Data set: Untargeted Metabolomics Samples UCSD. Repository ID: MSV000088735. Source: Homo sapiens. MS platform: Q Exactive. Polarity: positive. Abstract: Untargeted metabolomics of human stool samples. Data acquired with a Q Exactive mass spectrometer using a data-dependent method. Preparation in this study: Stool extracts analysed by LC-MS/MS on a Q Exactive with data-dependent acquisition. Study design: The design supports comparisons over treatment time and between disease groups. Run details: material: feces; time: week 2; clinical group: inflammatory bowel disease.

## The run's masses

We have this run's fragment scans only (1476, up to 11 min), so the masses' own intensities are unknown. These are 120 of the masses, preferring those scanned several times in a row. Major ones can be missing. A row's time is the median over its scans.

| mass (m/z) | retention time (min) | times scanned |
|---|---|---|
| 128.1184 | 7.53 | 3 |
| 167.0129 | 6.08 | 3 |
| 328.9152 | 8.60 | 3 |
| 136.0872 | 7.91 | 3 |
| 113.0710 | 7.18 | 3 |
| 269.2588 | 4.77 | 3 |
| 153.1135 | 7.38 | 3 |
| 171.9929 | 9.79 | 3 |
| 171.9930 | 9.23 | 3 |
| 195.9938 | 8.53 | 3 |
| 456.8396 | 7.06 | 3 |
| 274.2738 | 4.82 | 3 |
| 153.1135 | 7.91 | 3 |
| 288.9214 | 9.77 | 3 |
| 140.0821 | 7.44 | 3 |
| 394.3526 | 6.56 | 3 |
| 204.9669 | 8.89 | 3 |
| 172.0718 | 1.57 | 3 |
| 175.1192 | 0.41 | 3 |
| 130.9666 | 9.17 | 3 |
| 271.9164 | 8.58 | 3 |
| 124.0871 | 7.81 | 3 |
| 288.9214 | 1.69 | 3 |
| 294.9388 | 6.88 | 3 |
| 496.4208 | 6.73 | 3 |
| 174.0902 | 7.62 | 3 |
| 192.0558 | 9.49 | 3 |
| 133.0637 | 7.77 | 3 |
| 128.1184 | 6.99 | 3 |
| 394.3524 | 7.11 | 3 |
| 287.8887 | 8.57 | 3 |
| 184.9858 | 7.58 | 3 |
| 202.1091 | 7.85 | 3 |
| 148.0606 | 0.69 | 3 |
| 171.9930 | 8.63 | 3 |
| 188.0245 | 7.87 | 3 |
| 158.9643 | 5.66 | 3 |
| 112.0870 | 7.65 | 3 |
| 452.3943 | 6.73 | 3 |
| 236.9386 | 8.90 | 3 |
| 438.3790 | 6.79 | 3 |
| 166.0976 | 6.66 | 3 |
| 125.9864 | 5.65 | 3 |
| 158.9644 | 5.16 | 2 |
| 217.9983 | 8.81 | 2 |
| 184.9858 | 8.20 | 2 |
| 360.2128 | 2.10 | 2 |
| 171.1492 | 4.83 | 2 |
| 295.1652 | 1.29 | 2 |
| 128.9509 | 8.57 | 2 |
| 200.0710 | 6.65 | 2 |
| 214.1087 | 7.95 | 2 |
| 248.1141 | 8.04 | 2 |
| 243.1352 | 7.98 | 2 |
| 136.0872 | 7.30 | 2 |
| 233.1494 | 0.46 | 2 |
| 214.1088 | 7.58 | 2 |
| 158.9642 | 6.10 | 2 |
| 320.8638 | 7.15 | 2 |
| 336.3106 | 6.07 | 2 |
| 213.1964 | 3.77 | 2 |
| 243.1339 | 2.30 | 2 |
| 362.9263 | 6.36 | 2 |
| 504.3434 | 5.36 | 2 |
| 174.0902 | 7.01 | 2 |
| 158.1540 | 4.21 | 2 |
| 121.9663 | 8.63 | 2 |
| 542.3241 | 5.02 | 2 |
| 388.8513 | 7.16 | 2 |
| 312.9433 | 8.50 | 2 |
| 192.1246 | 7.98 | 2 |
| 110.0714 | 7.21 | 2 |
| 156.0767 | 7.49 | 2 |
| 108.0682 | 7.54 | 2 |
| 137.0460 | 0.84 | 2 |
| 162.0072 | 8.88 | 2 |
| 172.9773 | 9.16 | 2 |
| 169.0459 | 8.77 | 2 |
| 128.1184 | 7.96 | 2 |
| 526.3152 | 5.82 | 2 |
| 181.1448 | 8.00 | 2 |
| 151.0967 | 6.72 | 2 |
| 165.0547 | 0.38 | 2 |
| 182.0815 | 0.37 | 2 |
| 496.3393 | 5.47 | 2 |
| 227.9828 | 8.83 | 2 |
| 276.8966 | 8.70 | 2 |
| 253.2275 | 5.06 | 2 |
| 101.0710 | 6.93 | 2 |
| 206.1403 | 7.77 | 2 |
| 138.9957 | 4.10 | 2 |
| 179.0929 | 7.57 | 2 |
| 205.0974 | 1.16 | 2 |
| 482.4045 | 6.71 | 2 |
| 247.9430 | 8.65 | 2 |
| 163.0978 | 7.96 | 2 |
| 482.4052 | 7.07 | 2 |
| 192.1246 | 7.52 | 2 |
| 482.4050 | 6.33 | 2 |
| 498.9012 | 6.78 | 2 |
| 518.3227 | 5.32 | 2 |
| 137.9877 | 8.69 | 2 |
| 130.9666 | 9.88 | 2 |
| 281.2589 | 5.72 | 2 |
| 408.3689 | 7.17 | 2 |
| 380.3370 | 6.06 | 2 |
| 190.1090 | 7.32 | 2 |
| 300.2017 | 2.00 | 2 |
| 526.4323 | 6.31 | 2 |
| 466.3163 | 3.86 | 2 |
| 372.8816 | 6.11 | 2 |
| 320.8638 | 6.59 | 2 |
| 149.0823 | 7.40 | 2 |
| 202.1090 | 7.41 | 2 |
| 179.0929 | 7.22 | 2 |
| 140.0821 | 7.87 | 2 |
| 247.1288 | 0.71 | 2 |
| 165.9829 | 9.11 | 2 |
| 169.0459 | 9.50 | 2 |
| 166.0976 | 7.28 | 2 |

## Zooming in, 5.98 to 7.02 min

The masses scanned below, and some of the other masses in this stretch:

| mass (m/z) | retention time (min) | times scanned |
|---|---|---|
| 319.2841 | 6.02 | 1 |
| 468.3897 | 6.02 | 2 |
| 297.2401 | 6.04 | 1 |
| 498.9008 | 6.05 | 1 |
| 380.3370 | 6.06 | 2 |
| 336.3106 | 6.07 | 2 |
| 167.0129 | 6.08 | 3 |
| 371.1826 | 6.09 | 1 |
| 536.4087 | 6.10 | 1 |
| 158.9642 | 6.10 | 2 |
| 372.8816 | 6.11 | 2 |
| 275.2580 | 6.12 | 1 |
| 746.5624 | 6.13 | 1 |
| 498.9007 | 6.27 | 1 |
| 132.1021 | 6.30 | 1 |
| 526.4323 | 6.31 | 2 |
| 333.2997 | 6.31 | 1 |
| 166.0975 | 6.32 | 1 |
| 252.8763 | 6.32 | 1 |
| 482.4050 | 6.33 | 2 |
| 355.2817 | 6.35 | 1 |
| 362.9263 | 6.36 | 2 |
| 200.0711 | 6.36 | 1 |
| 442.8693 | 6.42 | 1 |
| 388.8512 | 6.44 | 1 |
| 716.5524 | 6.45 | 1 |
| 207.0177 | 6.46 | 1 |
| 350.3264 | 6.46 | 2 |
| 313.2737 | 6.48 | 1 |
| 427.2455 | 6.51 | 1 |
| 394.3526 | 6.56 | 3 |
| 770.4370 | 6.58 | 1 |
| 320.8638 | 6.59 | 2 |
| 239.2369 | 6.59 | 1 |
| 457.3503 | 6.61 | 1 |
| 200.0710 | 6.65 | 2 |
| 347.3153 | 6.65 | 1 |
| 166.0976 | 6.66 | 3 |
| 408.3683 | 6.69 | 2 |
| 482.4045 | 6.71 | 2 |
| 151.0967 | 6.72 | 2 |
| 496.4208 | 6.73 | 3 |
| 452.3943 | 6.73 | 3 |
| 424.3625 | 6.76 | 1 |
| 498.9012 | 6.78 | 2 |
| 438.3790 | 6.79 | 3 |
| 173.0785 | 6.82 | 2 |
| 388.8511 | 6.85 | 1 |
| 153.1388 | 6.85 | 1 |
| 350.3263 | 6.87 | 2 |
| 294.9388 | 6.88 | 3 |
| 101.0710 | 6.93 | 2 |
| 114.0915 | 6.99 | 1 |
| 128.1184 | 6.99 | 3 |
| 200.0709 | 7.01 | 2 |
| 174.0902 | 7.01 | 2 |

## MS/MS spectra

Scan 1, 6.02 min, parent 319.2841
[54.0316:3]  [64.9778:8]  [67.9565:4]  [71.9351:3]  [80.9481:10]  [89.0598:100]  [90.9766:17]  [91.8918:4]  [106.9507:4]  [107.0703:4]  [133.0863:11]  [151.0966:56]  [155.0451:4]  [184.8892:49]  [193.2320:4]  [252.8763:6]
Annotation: Likely Triethylene Glycol Monododecyl Ether, CCCCCCCCCCCCOCCOCCOCCO or a close isomer (C18H38O4, [M+H]+). Confidence 0.78. Likely class: Organooxygen compounds.

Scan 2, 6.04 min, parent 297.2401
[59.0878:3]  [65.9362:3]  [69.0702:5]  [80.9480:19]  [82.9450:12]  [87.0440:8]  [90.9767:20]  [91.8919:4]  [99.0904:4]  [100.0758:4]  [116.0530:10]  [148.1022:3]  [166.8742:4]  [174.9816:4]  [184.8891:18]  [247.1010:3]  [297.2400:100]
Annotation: Tentative composition C16H34NaO3+. This ion alone may not settle the call.

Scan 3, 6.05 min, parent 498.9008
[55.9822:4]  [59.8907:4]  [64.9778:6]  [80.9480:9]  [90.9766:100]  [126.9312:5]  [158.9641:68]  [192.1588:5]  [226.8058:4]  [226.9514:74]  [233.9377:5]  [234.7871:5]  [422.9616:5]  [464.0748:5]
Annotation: Reads as salt cluster ion. Confidence 0.96.

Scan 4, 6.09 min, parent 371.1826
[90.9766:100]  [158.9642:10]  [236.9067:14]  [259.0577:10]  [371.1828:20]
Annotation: Ion formula C20H28NaO5+; adduct and structure open. This ion alone may not settle the call. Some main peaks are unassigned, so the spectrum may be mixed.

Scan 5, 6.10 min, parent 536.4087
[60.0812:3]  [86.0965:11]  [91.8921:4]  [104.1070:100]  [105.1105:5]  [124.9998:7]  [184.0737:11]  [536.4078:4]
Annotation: Fragments: 184.0737 C5H15NO4P+, 124.9998 C2H6O4P+, 104.1070 C5H14NO+, 86.0965 C5H12N+. Likely the lipid LPC O-20:1 (C28H58NO6P, [M+H]+). Confidence 0.86.

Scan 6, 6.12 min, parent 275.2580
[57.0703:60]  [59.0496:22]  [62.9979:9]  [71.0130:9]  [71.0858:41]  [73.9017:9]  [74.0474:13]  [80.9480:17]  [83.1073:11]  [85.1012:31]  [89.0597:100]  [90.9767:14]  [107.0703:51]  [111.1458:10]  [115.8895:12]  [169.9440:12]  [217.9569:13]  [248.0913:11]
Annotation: Fragments: 107.0703 C4H11O3+, 85.1012 C6H13+, 71.0858 C5H11+, 59.0496 C3H7O+, 57.0703 C4H9+. Likely 2-(2-dodecoxyethoxy)ethanol, CCCCCCCCCCCCOCCOCCO or a close isomer (C16H34O3, [M+H]+). Confidence 0.74. Likely class: Organooxygen compounds.

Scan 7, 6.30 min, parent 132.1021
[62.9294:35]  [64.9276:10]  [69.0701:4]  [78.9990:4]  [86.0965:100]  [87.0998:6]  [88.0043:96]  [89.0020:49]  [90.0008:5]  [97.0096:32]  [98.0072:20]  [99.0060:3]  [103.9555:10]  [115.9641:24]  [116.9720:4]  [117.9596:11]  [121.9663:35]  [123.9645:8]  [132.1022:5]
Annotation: [M+H]+ of C6H13NO2; a weak lead is Leucine, CC(C)CC(N)C(=O)O or something close to it. Some main peaks are unassigned, so the spectrum may be mixed.

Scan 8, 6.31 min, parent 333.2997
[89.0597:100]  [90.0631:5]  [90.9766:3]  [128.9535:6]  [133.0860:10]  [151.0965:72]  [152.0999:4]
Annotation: Likely 2-[2-(2-tridecoxyethoxy)ethoxy]ethanol, CCCCCCCCCCCCCOCCOCCOCCO or a close isomer (C19H40O4, [M+H]+). Confidence 0.70. Likely class: Organooxygen compounds.

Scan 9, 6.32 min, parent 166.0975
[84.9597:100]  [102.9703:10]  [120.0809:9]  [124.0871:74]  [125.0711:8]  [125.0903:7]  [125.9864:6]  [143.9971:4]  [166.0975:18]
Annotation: Assigned product ions: 125.0711 C6H9N2O+, 124.0871 C6H10N3+. C8H12N3O+; most likely C8H11N3O as [M+H]+. No structure assigned. Some main peaks are unassigned, so the spectrum may be mixed.

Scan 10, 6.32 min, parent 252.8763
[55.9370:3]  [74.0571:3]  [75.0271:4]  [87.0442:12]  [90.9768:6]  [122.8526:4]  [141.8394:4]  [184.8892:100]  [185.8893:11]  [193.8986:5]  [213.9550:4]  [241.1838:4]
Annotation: Reads as inorganic or metal-containing ion. A better scan would help confirm this. Confidence 0.78.

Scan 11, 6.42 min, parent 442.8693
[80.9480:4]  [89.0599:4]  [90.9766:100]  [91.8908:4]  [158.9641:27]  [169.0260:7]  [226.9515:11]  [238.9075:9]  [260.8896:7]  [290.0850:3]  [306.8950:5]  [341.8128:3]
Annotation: Reads as inorganic or metal-containing ion. Confidence 0.80.

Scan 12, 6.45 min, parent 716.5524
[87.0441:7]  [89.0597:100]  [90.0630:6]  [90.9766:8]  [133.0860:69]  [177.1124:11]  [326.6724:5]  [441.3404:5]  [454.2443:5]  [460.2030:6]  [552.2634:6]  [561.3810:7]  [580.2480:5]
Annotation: Assigned product ions: 177.1124 C8H17O4+, 133.0860 C6H13O3+, 89.0597 C4H9O2+. [M+NH4]+ of C36H74O12; a weak lead is CCCCCCCCCCCCCCOCCOCCOCCOCCOCCOCCOCCOCCOCCOCCOCCO or something close to it. Confidence 0.60. Likely class: Organooxygen compounds.

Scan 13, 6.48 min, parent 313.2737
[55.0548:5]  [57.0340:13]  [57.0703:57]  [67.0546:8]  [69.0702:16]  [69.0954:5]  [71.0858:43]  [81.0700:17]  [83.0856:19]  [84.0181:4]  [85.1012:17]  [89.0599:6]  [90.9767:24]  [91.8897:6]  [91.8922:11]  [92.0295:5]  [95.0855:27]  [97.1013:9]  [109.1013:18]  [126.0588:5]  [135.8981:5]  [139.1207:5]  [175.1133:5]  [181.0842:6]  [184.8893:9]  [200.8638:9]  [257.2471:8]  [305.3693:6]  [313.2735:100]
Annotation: Fragments: 95.0855 C7H11+, 71.0858 C5H11+, 57.0703 C4H9+. Likely the lipid MG 16:0 (C19H38O4, [M+H-H2O]+). Confidence 0.81.

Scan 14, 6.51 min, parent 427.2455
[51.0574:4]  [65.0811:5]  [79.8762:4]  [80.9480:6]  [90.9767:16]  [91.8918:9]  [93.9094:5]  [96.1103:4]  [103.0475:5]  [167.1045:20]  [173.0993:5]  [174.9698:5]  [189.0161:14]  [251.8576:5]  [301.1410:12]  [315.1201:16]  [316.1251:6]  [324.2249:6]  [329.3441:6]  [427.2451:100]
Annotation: Tentative composition C24H36NaO5+. A better scan would help confirm this.

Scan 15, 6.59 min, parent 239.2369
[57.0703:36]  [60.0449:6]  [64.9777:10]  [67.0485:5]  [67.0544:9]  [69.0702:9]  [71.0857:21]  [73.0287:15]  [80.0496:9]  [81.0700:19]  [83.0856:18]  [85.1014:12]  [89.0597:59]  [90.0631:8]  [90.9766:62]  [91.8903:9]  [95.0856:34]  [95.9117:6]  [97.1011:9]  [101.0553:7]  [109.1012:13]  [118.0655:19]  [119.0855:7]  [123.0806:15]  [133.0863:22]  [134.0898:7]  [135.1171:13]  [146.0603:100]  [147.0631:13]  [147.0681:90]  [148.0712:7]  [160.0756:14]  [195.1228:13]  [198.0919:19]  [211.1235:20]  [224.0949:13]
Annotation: Assigned ions: 95.0856 C7H11+, 81.0700 C6H9+, 71.0857 C5H11+, 57.0703 C4H9+. Tentative composition C16H31O+.

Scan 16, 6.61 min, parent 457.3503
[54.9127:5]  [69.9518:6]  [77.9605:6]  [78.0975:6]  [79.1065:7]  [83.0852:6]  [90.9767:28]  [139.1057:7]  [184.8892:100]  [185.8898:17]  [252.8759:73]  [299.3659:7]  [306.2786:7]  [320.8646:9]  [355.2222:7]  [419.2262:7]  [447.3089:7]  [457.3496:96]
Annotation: Ion formula C24H50NaO6+; adduct and structure open. This ion alone may not settle the call. Some main peaks are unassigned, so the spectrum may be mixed.

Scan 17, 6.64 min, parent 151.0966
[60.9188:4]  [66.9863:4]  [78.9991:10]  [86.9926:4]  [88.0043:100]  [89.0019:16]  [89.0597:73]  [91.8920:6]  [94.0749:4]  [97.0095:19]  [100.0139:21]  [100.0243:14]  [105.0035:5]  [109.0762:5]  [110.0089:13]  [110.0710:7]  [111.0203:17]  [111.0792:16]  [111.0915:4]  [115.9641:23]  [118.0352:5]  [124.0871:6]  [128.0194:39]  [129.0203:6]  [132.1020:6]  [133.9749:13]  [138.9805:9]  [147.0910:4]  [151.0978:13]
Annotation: C6H15O4+; most likely C6H14O4 as [M+H]+. No structure assigned. Some main peaks are unassigned, so the spectrum may be mixed.

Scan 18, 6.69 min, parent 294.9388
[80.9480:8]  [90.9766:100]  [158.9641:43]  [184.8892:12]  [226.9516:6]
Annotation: Reads as salt cluster ion. Confidence 0.80.

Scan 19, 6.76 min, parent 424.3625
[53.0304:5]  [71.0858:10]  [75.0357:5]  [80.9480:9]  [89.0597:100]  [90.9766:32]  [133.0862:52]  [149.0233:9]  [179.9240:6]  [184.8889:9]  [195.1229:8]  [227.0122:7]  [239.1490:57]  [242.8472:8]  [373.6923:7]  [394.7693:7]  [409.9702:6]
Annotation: Assigned product ions: 239.1490 C10H23O6+, 195.1229 C8H19O5+, 71.0858 C5H11+. Likely Laureth-5, CCCCCCCCCCCCOCCOCCOCCOCCOCCO or a close isomer (C22H46O6, [M+NH4]+). Confidence 0.74. Likely class: Organooxygen compounds.
Structure candidates for C22H46O6 [M+NH4]+, most likely first:
- Laureth-5, CCCCCCCCCCCCOCCOCCOCCOCCOCCO (0.46)
- CCCCCCCCCCC(C)OCCOCCOCCOCCOCCO (0.17)
- CCCCCCCCCC(CC)OCCOCCOCCOCCOCCO (0.09)
- CCCCCCCC(CCCC)OCCOCCOCCOCCOCCO (0.04)
- something else (0.24)

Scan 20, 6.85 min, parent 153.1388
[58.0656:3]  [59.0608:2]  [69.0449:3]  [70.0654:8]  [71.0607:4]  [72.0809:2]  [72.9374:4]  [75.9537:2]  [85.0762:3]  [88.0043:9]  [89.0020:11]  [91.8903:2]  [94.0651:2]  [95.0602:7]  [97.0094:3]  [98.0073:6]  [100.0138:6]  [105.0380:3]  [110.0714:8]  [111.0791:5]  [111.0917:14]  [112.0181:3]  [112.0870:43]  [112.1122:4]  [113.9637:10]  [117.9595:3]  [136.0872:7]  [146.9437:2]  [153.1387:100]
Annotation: Ion formula C9H17N2+; adduct and structure open. A better scan would help confirm this.

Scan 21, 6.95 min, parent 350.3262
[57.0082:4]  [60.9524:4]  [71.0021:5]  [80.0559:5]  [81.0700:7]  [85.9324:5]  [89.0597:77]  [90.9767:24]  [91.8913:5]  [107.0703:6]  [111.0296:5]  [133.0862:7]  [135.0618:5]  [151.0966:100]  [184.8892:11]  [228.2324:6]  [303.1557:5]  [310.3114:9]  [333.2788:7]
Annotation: C19H44NO4+; most likely C19H40O4 as [M+NH4]+. No structure assigned. Confidence 0.84. Likely class: Organooxygen compounds. A better scan would help confirm this.
Structure candidates for C19H40O4 [M+NH4]+, most likely first:
- 2-[2-(2-tridecoxyethoxy)ethoxy]ethanol, CCCCCCCCCCCCCOCCOCCOCCO (0.42)
- 2-[2-(2-tridecan-2-yloxyethoxy)ethoxy]ethanol, CCCCCCCCCCCC(C)OCCOCCOCCO (0.05)
- 2-[2-[2-(11-methyldodecoxy)ethoxy]ethoxy]ethanol, CC(C)CCCCCCCCCCOCCOCCOCCO (0.03)
- something else (0.50)

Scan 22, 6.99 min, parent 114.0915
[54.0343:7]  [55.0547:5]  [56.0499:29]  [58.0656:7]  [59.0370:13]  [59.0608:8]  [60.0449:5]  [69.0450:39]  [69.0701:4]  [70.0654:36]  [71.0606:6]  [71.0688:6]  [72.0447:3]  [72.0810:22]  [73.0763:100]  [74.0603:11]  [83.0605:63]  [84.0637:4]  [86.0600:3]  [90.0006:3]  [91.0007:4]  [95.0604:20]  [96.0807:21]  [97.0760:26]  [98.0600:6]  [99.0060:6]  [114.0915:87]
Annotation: Fragment formulas: 96.0807 C6H10N+, 72.0810 C4H10N+, 70.0654 C4H8N+, 56.0499 C3H6N+. C6H12NO+; most likely C6H11NO as [M+H]+. No structure assigned.

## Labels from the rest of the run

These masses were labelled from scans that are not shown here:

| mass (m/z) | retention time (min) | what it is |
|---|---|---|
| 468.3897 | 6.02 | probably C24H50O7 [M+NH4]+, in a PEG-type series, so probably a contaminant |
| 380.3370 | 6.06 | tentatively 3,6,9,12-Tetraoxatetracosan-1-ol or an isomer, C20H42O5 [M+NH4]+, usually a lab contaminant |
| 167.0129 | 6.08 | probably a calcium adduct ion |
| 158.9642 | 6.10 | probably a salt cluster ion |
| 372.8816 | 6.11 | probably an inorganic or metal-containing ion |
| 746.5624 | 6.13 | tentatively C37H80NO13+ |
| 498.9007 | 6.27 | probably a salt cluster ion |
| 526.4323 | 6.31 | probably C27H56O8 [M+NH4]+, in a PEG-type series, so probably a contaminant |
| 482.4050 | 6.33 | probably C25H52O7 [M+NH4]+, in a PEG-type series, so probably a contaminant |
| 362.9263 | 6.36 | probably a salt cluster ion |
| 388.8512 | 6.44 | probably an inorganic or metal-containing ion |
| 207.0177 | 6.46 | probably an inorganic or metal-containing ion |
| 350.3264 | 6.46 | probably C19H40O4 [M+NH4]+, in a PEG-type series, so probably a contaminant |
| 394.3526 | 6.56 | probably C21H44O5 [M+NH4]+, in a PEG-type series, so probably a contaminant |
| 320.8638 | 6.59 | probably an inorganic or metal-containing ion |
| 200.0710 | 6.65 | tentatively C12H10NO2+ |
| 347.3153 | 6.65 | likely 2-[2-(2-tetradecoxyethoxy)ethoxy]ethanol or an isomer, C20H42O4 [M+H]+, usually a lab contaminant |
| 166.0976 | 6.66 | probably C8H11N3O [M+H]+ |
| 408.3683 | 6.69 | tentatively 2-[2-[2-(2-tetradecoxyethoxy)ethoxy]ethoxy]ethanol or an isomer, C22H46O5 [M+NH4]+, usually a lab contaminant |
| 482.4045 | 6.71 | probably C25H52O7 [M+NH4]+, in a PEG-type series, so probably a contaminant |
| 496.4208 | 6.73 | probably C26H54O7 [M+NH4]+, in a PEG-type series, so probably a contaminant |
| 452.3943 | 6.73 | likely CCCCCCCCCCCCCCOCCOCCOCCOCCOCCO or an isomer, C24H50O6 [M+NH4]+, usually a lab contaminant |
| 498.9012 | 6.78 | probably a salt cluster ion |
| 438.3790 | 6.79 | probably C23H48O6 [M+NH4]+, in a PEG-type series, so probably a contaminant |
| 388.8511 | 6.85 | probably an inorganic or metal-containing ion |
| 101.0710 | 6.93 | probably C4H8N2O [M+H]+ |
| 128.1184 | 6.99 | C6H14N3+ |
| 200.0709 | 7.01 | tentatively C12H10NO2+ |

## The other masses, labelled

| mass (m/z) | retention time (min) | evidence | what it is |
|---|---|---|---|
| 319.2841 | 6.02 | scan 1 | likely Triethylene Glycol Monododecyl Ether or an isomer, C18H38O4 [M+H]+, usually a lab contaminant |
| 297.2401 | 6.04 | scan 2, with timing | probably [M+Na]+ of the molecule that gives 275.2580 (likely 2-(2-dodecoxyethoxy)ethanol or an isomer), usually a lab contaminant |
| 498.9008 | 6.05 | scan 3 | probably a salt cluster ion |
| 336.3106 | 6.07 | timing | probably [M+NH4]+ of the molecule that gives 319.2841 (likely Triethylene Glycol Monododecyl Ether or an isomer), usually a lab contaminant |
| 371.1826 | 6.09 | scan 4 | probably C20H28NaO5+ (the spectrum may be mixed) |
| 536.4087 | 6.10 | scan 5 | likely LPC O-20:1, C28H58NO6P [M+H]+ |
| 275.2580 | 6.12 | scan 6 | likely 2-(2-dodecoxyethoxy)ethanol or an isomer, C16H34O3 [M+H]+, usually a lab contaminant |
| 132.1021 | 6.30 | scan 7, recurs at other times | tentatively Leucine or an isomer, C6H13NO2 [M+H]+ (the spectrum may be mixed) (perhaps background, or a peak's tail) |
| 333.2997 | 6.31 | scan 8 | likely 2-[2-(2-tridecoxyethoxy)ethoxy]ethanol or an isomer, C19H40O4 [M+H]+, usually a lab contaminant |
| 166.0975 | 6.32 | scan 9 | probably C8H11N3O [M+H]+ (the spectrum may be mixed) |
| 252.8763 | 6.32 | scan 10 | probably an inorganic or metal-containing ion |
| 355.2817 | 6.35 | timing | probably [M+Na]+ of the molecule that gives 333.2997 (likely 2-[2-(2-tridecoxyethoxy)ethoxy]ethanol or an isomer), usually a lab contaminant |
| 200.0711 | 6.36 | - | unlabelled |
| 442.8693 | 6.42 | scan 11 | probably an inorganic or metal-containing ion |
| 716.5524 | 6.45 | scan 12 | tentatively CCCCCCCCCCCCCCOCCOCCOCCOCCOCCOCCOCCOCCOCCOCCOCCO or an isomer, C36H74O12 [M+NH4]+, usually a lab contaminant |
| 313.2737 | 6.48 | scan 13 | likely MG 16:0, C19H38O4 [M+H-H2O]+ |
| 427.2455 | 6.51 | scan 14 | tentatively C24H36NaO5+ |
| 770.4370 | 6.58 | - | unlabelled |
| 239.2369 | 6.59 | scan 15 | tentatively C16H31O+ |
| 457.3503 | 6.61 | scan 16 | probably C24H50NaO6+ (the spectrum may be mixed) |
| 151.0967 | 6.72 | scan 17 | probably C6H14O4 [M+H]+ (the spectrum may be mixed) |
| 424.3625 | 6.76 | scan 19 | likely Laureth-5 or an isomer, C22H46O6 [M+NH4]+, usually a lab contaminant |
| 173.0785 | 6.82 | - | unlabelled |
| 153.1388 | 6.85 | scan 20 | probably C9H17N2+ |
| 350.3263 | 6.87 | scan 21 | probably C19H40O4 [M+NH4]+, in a PEG-type series, so probably a contaminant |
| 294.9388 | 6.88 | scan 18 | probably a salt cluster ion |
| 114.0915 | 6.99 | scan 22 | probably C6H11NO [M+H]+ |
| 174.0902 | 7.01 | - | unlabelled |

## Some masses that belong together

- At 6.02 min, 2 masses probably come from one molecule, likely Triethylene Glycol Monododecyl Ether or an isomer (C18H38O4), usually a lab contaminant: 319.2841 [M+H]+ and 336.3106 [M+NH4]+.
- At 6.12 min, 2 masses probably come from one molecule, likely 2-(2-dodecoxyethoxy)ethanol or an isomer (C16H34O3), usually a lab contaminant: 275.2580 [M+H]+ and 297.2401 [M+Na]+.
- At 6.31 min, 2 masses probably come from one molecule, likely 2-[2-(2-tridecoxyethoxy)ethoxy]ethanol or an isomer (C19H40O4), usually a lab contaminant: 333.2997 [M+H]+ and 355.2817 [M+Na]+.